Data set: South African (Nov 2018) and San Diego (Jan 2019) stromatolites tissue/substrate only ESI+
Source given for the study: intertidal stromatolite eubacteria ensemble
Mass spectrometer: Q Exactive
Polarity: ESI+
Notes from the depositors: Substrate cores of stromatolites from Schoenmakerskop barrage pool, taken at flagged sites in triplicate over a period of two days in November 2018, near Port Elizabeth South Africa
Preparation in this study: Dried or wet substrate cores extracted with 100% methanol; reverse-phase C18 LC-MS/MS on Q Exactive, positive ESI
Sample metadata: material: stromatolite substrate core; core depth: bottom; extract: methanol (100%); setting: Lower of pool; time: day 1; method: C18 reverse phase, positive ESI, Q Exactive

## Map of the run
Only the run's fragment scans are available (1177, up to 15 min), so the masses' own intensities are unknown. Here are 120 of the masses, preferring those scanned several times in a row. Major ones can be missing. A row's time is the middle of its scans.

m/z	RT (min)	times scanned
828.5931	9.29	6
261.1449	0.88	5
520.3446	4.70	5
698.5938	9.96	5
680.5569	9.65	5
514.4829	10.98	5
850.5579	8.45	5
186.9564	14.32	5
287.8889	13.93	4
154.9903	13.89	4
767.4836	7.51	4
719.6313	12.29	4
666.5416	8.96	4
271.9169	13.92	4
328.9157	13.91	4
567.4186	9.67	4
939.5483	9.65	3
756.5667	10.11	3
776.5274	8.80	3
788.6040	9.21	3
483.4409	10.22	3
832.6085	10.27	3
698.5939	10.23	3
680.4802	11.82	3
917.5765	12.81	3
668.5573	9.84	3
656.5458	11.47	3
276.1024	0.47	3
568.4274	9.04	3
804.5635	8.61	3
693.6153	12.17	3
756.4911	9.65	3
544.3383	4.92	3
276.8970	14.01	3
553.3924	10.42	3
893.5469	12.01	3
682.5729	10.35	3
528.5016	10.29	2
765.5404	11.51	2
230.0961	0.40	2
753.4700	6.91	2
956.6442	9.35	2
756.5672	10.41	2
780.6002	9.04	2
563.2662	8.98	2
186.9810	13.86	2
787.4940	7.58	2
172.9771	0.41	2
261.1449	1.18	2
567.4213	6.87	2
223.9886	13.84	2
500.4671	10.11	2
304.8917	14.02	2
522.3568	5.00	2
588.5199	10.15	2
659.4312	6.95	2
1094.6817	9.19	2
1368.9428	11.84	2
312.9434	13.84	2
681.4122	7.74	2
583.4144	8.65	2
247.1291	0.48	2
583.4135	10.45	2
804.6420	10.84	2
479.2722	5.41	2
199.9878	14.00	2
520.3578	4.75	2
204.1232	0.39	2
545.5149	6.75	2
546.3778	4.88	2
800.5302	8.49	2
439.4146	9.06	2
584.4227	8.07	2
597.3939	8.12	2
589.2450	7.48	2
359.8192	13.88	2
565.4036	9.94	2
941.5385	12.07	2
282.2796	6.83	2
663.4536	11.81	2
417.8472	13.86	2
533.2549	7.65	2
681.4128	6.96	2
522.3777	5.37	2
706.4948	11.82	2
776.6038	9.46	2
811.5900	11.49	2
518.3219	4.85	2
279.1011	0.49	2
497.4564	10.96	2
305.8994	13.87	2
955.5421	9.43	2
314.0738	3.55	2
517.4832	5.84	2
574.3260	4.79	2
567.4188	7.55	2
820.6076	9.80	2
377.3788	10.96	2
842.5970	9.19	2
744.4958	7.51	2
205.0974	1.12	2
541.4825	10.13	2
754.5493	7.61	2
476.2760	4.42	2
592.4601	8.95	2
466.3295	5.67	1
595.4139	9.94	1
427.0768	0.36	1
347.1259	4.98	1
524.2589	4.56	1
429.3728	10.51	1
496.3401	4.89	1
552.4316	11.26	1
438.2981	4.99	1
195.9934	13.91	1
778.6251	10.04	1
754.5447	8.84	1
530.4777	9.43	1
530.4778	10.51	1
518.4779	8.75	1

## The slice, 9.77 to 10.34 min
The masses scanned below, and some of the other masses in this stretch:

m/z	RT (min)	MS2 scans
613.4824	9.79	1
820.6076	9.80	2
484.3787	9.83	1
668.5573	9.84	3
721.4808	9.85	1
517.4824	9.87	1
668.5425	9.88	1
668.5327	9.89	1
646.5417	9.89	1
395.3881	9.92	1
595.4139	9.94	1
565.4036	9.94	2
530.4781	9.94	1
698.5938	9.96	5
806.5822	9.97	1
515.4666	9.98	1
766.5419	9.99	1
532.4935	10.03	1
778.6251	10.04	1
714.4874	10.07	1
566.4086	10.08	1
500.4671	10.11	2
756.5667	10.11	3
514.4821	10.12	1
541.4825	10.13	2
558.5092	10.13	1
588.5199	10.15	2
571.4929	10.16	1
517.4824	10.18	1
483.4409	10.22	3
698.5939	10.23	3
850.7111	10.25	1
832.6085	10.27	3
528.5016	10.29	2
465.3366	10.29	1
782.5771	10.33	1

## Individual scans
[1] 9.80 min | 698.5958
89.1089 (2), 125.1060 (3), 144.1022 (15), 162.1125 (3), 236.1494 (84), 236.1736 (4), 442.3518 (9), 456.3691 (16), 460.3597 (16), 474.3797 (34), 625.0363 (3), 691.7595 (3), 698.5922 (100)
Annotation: Fragments are those of a DGTS or DGTA betaine lipid. Mass fits DGTS 31:0, C41H79NO7, as [M+H]+.
Fragment ions: 144.1022 = C7H14NO2+; 236.1494 = C10H22NO5+; 442.3518 = C25H48NO5+; 456.3691 = C26H50NO5+; 474.3797 = C26H52NO6+; 698.5922 = precursor

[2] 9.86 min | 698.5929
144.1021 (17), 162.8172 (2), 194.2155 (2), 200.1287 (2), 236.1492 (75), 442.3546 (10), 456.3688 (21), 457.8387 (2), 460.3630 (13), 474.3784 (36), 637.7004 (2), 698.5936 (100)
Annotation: Fragments are those of a DGTS or DGTA betaine lipid. Mass fits DGTS 31:0, C41H79NO7, as [M+H]+.
Fragment ions: 144.1021 = C7H14NO2+; 236.1492 = C10H22NO5+; 442.3546 = C25H48NO5+; 456.3688 = C26H50NO5+; 460.3630 = C25H50NO6+; 474.3784 = C26H52NO6+; 698.5936 = precursor

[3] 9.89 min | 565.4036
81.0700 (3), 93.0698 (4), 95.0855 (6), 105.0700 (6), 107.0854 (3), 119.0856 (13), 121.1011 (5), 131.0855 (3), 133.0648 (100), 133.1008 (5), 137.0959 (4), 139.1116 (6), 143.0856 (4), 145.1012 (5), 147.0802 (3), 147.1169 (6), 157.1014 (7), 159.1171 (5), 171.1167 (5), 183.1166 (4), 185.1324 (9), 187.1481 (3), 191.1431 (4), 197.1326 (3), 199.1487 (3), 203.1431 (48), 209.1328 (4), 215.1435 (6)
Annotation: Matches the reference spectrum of Canthaxanthin (Euglenanone). Formula C40H52O2, ion [M+H]+, structure CC(C=CC=C(C)C=CC1=C(C)C(=O)CCC1(C)C)=CC=CC=C(C)C=CC=C(C)C=CC1=C(C)C(=O)CCC1(C)C.
Fragment ions: 81.0700 = C6H9+; 93.0698 = C7H9+; 95.0855 = C7H11+; 105.0700 = C8H9+; 107.0854 = C8H11+; 119.0856 = C9H11+; 121.1011 = C9H13+; 131.0855 = C10H11+; 133.0648 = C9H9O+; 133.1008 = C10H13+; 137.0959 = C9H13O+; 139.1116 = C9H15O+; 143.0856 = C11H11+; 145.1012 = C11H13+; 147.0802 = C10H11O+; 147.1169 = C11H15+; 157.1014 = C12H13+; 159.1171 = C12H15+; 171.1167 = C13H15+; 183.1166 = C14H15+; 185.1324 = C14H17+; 187.1481 = C14H19+; 191.1431 = C13H19O+; 197.1326 = C15H17+; 199.1487 = C15H19+; 203.1431 = C14H19O+; 209.1328 = C16H17+; 215.1435 = C15H19O+

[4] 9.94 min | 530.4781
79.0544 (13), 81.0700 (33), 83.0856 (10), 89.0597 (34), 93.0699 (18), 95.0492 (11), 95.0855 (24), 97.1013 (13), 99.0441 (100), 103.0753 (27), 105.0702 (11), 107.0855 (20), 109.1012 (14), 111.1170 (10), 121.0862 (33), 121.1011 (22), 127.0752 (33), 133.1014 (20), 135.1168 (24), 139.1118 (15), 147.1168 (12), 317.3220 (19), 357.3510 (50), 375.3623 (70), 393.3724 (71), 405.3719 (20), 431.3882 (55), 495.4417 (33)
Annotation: Likely formula C31H60O5 ([M+NH4]+, ion C31H64NO5+). Estimated probability 0.75.
Fragment ions: 79.0544 = C6H7+; 81.0700 = C6H9+; 83.0856 = C6H11+; 93.0699 = C7H9+; 95.0492 = C6H7O+; 95.0855 = C7H11+; 97.1013 = C7H13+; 99.0441 = C5H7O2+; 103.0753 = C5H11O2+; 105.0702 = C8H9+; 107.0855 = C8H11+; 109.1012 = C8H13+; 111.1170 = C8H15+; 121.0862 = C5H13O3+; 121.1011 = C9H13+; 127.0752 = C7H11O2+; 133.1014 = C10H13+; 135.1168 = C10H15+; 139.1118 = C9H15O+; 147.1168 = C11H15+; 431.3882 = C29H51O2+; 495.4417 = C31H59O4+ loss of H2O + NH3

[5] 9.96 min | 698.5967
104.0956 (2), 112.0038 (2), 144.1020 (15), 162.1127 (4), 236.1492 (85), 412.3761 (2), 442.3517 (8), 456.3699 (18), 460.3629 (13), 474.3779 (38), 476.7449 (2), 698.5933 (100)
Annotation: DGTS or DGTA betaine lipid; DGTS 31:0; C41H79NO7; [M+H]+.
Fragment ions: 144.1020 = C7H14NO2+; 162.1127 = C7H16NO3+; 236.1492 = C10H22NO5+; 442.3517 = C25H48NO5+; 456.3699 = C26H50NO5+; 460.3629 = C25H50NO6+; 474.3779 = C26H52NO6+; 698.5933 = precursor

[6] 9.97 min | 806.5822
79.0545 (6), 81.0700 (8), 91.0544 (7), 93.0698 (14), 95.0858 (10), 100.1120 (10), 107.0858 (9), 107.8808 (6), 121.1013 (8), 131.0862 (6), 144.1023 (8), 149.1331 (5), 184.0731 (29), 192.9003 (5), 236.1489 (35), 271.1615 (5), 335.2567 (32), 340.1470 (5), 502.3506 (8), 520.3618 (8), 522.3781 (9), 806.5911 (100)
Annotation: Small ions: 149.1331 C11H17+, 144.1023 C7H14NO2+, 131.0862 C10H11+, 121.1013 C9H13+, 107.0858 C8H11+, 100.1120 C6H14N+, 95.0858 C7H11+, 93.0698 C7H9+, 91.0544 C7H7+, 81.0700 C6H9+, 79.0545 C6H7+.

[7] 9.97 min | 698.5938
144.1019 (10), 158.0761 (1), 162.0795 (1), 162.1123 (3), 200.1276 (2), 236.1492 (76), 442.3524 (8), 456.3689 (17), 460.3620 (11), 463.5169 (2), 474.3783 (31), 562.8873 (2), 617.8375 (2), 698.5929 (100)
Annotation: DGTS or DGTA betaine lipid; DGTS 31:0; C41H79NO7; [M+H]+.
Fragment ions: 144.1019 = C7H14NO2+; 162.1123 = C7H16NO3+; 236.1492 = C10H22NO5+; 442.3524 = C25H48NO5+; 456.3689 = C26H50NO5+; 460.3620 = C25H50NO6+; 474.3783 = C26H52NO6+; 698.5929 = precursor

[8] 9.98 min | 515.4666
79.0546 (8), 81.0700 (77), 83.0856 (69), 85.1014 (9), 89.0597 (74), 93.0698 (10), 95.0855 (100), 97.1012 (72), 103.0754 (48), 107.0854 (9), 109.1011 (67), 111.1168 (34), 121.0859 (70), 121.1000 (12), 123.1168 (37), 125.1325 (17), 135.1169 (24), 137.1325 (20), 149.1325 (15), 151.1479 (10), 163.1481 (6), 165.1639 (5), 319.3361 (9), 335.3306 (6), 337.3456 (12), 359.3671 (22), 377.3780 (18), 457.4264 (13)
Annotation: Level 4: C31H62O5 | [M+H]+.
Fragment ions: 79.0546 = C6H7+; 81.0700 = C6H9+; 83.0856 = C6H11+; 85.1014 = C6H13+; 93.0698 = C7H9+; 95.0855 = C7H11+; 97.1012 = C7H13+; 103.0754 = C5H11O2+; 107.0854 = C8H11+; 109.1011 = C8H13+; 111.1168 = C8H15+; 121.0859 = C5H13O3+; 123.1168 = C9H15+; 125.1325 = C9H17+; 135.1169 = C10H15+; 137.1325 = C10H17+; 149.1325 = C11H17+; 151.1479 = C11H19+; 163.1481 = C12H19+; 165.1639 = C12H21+; 337.3456 = C23H45O+; 457.4264 = C28H57O4+ loss of C3H6O

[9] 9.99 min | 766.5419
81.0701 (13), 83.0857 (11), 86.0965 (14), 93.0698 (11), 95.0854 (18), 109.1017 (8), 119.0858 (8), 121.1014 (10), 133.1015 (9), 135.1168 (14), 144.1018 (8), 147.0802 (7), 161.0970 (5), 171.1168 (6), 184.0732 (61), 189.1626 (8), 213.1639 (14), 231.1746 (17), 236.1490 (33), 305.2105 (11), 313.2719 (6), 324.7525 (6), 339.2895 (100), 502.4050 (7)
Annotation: Level 4: C43H77NO8P+.
Fragment ions: 81.0701 = C6H9+; 83.0857 = C6H11+; 86.0965 = C5H12N+; 93.0698 = C7H9+; 95.0854 = C7H11+; 109.1017 = C8H13+; 119.0858 = C9H11+; 121.1014 = C9H13+; 133.1015 = C10H13+; 135.1168 = C10H15+; 144.1018 = C7H14NO2+; 147.0802 = C10H11O+; 161.0970 = C11H13O+; 171.1168 = C13H15+; 184.0732 = C5H15NO4P+; 213.1639 = C16H21+; 231.1746 = C16H23O+; 236.1490 = C10H22NO5+; 305.2105 = C19H29O3+; 339.2895 = C21H39O3+

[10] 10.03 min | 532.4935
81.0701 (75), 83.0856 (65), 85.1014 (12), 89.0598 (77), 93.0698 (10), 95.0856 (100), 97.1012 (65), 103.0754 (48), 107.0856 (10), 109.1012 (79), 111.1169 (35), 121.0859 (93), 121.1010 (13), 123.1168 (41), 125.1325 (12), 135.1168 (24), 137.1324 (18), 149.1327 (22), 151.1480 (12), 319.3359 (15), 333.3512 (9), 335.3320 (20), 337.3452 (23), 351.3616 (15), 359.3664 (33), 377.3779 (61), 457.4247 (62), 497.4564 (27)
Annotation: Comes out with scan 8, and together they fit one molecule, C31H62O5, as [M+H]+ there and [M+NH4]+ here. From this scan alone: Losses from the precursor: H2O + NH3 to 497.4564. Small ions: 151.1480 C11H19+, 149.1327 C11H17+, 137.1324 C10H17+, 135.1168 C10H15+, 125.1325 C9H17+, 123.1168 C9H15+, 121.1010 C9H13+, 121.0859 C5H13O3+, 111.1169 C8H15+, 109.1012 C8H13+, 107.0856 C8H11+, 103.0754 C5H11O2+, 97.1012 C7H13+, 95.0856 C7H11+, 93.0698 C7H9+, 89.0598 C4H9O2+, 85.1014 C6H13+, 83.0856 C6H11+, 81.0701 C6H9+. Formula candidates: C31H66NO5+, score 0.42.

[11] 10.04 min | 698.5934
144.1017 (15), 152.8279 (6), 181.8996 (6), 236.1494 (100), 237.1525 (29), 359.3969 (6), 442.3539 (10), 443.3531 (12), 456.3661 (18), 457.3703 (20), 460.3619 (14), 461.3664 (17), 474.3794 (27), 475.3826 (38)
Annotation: DGTS or DGTA betaine lipid; DGTS 31:0; C41H79NO7; [M+H]+.
Fragment ions: 144.1017 = C7H14NO2+; 236.1494 = C10H22NO5+; 442.3539 = C25H48NO5+; 460.3619 = C25H50NO6+; 474.3794 = C26H52NO6+

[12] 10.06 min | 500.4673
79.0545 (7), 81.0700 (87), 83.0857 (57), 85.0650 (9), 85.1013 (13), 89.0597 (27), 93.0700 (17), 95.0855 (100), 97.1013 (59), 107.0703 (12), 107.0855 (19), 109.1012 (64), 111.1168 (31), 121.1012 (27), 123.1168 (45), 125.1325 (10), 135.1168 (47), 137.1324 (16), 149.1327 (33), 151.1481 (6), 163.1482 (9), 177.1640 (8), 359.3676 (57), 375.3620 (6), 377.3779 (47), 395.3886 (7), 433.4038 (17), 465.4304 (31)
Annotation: Likely formula C30H58O4 ([M+NH4]+, ion C30H62NO4+). Estimated probability 0.99. Class: Glycerolipids.
Fragment ions: 79.0545 = C6H7+; 81.0700 = C6H9+; 83.0857 = C6H11+; 85.0650 = C5H9O+; 85.1013 = C6H13+; 93.0700 = C7H9+; 95.0855 = C7H11+; 97.1013 = C7H13+; 107.0703 = C4H11O3+; 107.0855 = C8H11+; 109.1012 = C8H13+; 111.1168 = C8H15+; 121.1012 = C9H13+; 123.1168 = C9H15+; 125.1325 = C9H17+; 135.1168 = C10H15+; 137.1324 = C10H17+; 149.1327 = C11H17+; 151.1481 = C11H19+; 163.1482 = C12H19+; 177.1640 = C13H21+; 395.3886 = C26H51O2+; 433.4038 = C29H53O2+; 465.4304 = C30H57O3+ loss of H2O + NH3

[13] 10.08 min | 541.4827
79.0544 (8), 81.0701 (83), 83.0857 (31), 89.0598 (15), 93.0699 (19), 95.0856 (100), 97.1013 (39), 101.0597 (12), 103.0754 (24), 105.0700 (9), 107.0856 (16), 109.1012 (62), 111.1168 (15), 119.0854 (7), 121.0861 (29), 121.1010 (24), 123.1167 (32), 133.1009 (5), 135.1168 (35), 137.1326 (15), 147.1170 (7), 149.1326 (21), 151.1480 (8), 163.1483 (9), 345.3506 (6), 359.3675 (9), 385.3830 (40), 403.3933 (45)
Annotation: Best ion formula, uncertain: C33H65O5+. Another ion of the same compound would help confirm this. Estimated probability 0.87.
Fragment ions: 79.0544 = C6H7+; 81.0701 = C6H9+; 83.0857 = C6H11+; 93.0699 = C7H9+; 95.0856 = C7H11+; 97.1013 = C7H13+; 101.0597 = C5H9O2+; 103.0754 = C5H11O2+; 105.0700 = C8H9+; 107.0856 = C8H11+; 109.1012 = C8H13+; 111.1168 = C8H15+; 119.0854 = C9H11+; 121.0861 = C5H13O3+; 121.1010 = C9H13+; 123.1167 = C9H15+; 133.1009 = C10H13+; 135.1168 = C10H15+; 137.1326 = C10H17+; 147.1170 = C11H15+; 149.1326 = C11H17+; 151.1480 = C11H19+; 163.1483 = C12H19+

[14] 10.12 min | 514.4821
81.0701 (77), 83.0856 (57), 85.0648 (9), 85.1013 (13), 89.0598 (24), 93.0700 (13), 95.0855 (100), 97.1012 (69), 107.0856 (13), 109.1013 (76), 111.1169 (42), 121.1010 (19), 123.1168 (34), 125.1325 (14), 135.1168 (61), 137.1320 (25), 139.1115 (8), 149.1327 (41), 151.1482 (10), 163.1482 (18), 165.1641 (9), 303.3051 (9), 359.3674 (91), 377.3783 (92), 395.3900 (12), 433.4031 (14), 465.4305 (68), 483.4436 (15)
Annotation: Likely formula C31H60O4 ([M+NH4]+, ion C31H64NO4+). Estimated probability 0.79.
Structure candidates for C31H60O4 [M+NH4]+, most likely first: CCCCCCCCC=CCCCCCCCCCCCCCCCC(=O)OC(COC)COC (in silico): 0.09; CCCCCCCCC=CCCCCCCCCCCCCCCCC(=O)OCC(COC)OC (in silico): 0.05; something else: 0.86
Fragment ions: 81.0701 = C6H9+; 83.0856 = C6H11+; 85.0648 = C5H9O+; 85.1013 = C6H13+; 93.0700 = C7H9+; 95.0855 = C7H11+; 97.1012 = C7H13+; 107.0856 = C8H11+; 109.1013 = C8H13+; 111.1169 = C8H15+; 121.1010 = C9H13+; 123.1168 = C9H15+; 125.1325 = C9H17+; 135.1168 = C10H15+; 137.1320 = C10H17+; 139.1115 = C9H15O+; 149.1327 = C11H17+; 151.1482 = C11H19+; 163.1482 = C12H19+; 165.1641 = C12H21+; 395.3900 = C26H51O2+; 433.4031 = C29H53O2+; 465.4305 = C30H57O3+

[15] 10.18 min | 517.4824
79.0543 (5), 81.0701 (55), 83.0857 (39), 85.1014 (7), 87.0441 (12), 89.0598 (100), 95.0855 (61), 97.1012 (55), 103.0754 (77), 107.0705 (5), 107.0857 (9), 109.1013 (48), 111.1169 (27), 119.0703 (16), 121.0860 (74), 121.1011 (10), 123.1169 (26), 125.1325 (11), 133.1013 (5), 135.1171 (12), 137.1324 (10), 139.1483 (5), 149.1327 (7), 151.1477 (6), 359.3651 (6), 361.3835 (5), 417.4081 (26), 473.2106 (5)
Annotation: Formula candidates: C31H65O5+, score 0.69. The first would be C31H64O5 as [M+H]+. Under C31H65O5+: assigned ions: 417.4081 C29H53O+, 151.1477 C11H19+, 149.1327 C11H17+, 139.1483 C10H19+, 137.1324 C10H17+, 135.1171 C10H15+, 133.1013 C10H13+, 125.1325 C9H17+, 123.1169 C9H15+, 121.1011 C9H13+, 121.0860 C5H13O3+, 119.0703 C5H11O3+, 111.1169 C8H15+, 109.1013 C8H13+, 107.0857 C8H11+, 107.0705 C4H11O3+, 103.0754 C5H11O2+, 97.1012 C7H13+, 95.0855 C7H11+, 87.0441 C4H7O2+, 85.1014 C6H13+, 83.0857 C6H11+, 81.0701 C6H9+, 79.0543 C6H7+.

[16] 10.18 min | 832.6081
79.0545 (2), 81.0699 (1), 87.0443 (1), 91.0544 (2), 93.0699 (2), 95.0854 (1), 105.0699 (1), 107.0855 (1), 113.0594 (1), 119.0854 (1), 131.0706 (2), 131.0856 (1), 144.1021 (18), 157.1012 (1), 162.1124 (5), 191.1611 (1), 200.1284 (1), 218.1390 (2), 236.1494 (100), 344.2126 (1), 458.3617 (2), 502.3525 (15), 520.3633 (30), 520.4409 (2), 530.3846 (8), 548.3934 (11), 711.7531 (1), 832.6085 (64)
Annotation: Level 3: DGTS 42:10 | C52H81NO7 | [M+H]+.
Fragment ions: 144.1021 = C7H14NO2+; 162.1124 = C7H16NO3+; 236.1494 = C10H22NO5+; 502.3525 = C30H48NO5+; 520.3633 = C30H50NO6+; 530.3846 = C32H52NO5+; 548.3934 = C32H54NO6+; 832.6085 = precursor

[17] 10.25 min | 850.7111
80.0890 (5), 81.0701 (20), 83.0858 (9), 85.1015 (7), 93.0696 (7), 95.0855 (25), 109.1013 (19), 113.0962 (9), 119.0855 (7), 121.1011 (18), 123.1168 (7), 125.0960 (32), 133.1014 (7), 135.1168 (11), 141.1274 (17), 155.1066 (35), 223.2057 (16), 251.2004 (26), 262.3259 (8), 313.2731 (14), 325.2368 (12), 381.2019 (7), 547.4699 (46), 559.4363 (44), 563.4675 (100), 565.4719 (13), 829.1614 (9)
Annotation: Best ion formula, uncertain: C51H96NO8+.
Fragment ions: 81.0701 = C6H9+; 83.0858 = C6H11+; 85.1015 = C6H13+; 93.0696 = C7H9+; 95.0855 = C7H11+; 109.1013 = C8H13+; 113.0962 = C7H13O+; 119.0855 = C9H11+; 121.1011 = C9H13+; 123.1168 = C9H15+; 125.0960 = C8H13O+; 133.1014 = C10H13+; 135.1168 = C10H15+; 141.1274 = C9H17O+; 155.1066 = C9H15O2+; 223.2057 = C15H27O+; 251.2004 = C16H27O2+; 313.2731 = C19H37O3+; 325.2368 = C19H33O4+; 547.4699 = C35H63O4+; 563.4675 = C35H63O5+

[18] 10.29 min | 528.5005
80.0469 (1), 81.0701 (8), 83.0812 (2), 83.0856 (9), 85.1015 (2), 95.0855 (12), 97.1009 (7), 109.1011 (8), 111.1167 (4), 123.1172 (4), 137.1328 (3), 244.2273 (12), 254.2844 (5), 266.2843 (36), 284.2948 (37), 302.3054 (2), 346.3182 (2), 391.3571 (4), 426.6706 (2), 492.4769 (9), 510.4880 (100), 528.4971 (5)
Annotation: Likely formula C32H65NO4 ([M+H]+, ion C32H66NO4+). Estimated probability 1.00.
Fragment ions: 81.0701 = C6H9+; 83.0856 = C6H11+; 95.0855 = C7H11+; 97.1009 = C7H13+; 109.1011 = C8H13+; 111.1167 = C8H15+; 244.2273 = C14H30NO2+; 254.2844 = C17H36N+; 266.2843 = C18H36N+; 284.2948 = C18H38NO+; 492.4769 = C32H62NO2+ loss of 2 H2O; 510.4880 = C32H64NO3+ loss of H2O; 528.4971 = precursor

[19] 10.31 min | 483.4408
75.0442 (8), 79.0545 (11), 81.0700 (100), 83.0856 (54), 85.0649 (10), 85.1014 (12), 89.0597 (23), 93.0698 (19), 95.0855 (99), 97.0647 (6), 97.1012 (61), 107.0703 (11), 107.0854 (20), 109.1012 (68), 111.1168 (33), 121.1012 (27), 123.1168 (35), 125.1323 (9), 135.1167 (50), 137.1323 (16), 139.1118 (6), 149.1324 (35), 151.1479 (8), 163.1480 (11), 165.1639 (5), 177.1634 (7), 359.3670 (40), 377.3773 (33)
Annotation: Likely formula C30H58O4 ([M+H]+, ion C30H59O4+). Estimated probability 0.87.
Fragment ions: 75.0442 = C3H7O2+; 79.0545 = C6H7+; 81.0700 = C6H9+; 83.0856 = C6H11+; 85.0649 = C5H9O+; 85.1014 = C6H13+; 93.0698 = C7H9+; 95.0855 = C7H11+; 97.0647 = C6H9O+; 97.1012 = C7H13+; 107.0703 = C4H11O3+; 107.0854 = C8H11+; 109.1012 = C8H13+; 111.1168 = C8H15+; 121.1012 = C9H13+; 123.1168 = C9H15+; 125.1323 = C9H17+; 135.1167 = C10H15+; 137.1323 = C10H17+; 139.1118 = C9H15O+; 149.1324 = C11H17+; 151.1479 = C11H19+; 163.1480 = C12H19+; 165.1639 = C12H21+; 177.1634 = C13H21+; 377.3773 = C26H49O+

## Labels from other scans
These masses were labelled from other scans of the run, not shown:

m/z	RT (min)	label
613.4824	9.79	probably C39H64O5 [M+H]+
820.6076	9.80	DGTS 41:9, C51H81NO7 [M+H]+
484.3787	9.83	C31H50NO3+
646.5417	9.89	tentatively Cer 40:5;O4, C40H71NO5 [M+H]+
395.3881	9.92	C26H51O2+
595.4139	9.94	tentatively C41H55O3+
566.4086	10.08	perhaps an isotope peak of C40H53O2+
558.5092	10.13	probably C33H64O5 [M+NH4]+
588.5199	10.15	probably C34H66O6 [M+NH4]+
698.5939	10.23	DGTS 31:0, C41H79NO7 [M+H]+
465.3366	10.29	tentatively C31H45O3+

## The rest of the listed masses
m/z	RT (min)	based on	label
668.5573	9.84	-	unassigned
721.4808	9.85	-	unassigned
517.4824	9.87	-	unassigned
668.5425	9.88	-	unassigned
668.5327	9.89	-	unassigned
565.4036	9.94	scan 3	putatively Canthaxanthin (Euglenanone), C40H52O2 [M+H]+
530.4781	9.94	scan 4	probably C31H60O5 [M+NH4]+
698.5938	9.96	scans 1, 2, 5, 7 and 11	DGTS 31:0, C41H79NO7 [M+H]+
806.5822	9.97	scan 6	unassigned
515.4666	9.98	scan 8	probably C31H62O5 [M+H]+
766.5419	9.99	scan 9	C43H77NO8P+
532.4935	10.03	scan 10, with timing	probably [M+NH4]+ of the molecule that gives 515.4666 (C31H62O5)
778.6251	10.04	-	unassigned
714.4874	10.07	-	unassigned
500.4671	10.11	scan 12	probably C30H58O4 [M+NH4]+
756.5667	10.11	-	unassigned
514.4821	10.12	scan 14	probably C31H60O4 [M+NH4]+
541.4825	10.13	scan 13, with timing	probably [M+H]+ of the molecule that gives 558.5092 (C33H64O5)
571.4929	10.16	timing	probably [M+H]+ of the molecule that gives 588.5199 (C34H66O6)
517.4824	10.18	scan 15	unassigned
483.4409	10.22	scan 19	probably C30H58O4 [M+H]+
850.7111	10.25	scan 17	tentatively C51H96NO8+
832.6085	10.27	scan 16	DGTS 42:10, C52H81NO7 [M+H]+
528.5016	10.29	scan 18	probably C32H65NO4 [M+H]+
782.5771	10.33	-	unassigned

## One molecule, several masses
- At 9.98 min, 2 masses probably come from one molecule, C31H62O5: 515.4666 [M+H]+ and 532.4935 [M+NH4]+.
- At 10.13 min, 2 masses probably come from one molecule, C33H64O5: 558.5092 [M+NH4]+ and 541.4825 [M+H]+.
- At 10.15 min, 2 masses probably come from one molecule, C34H66O6: 588.5199 [M+NH4]+ and 571.4929 [M+H]+.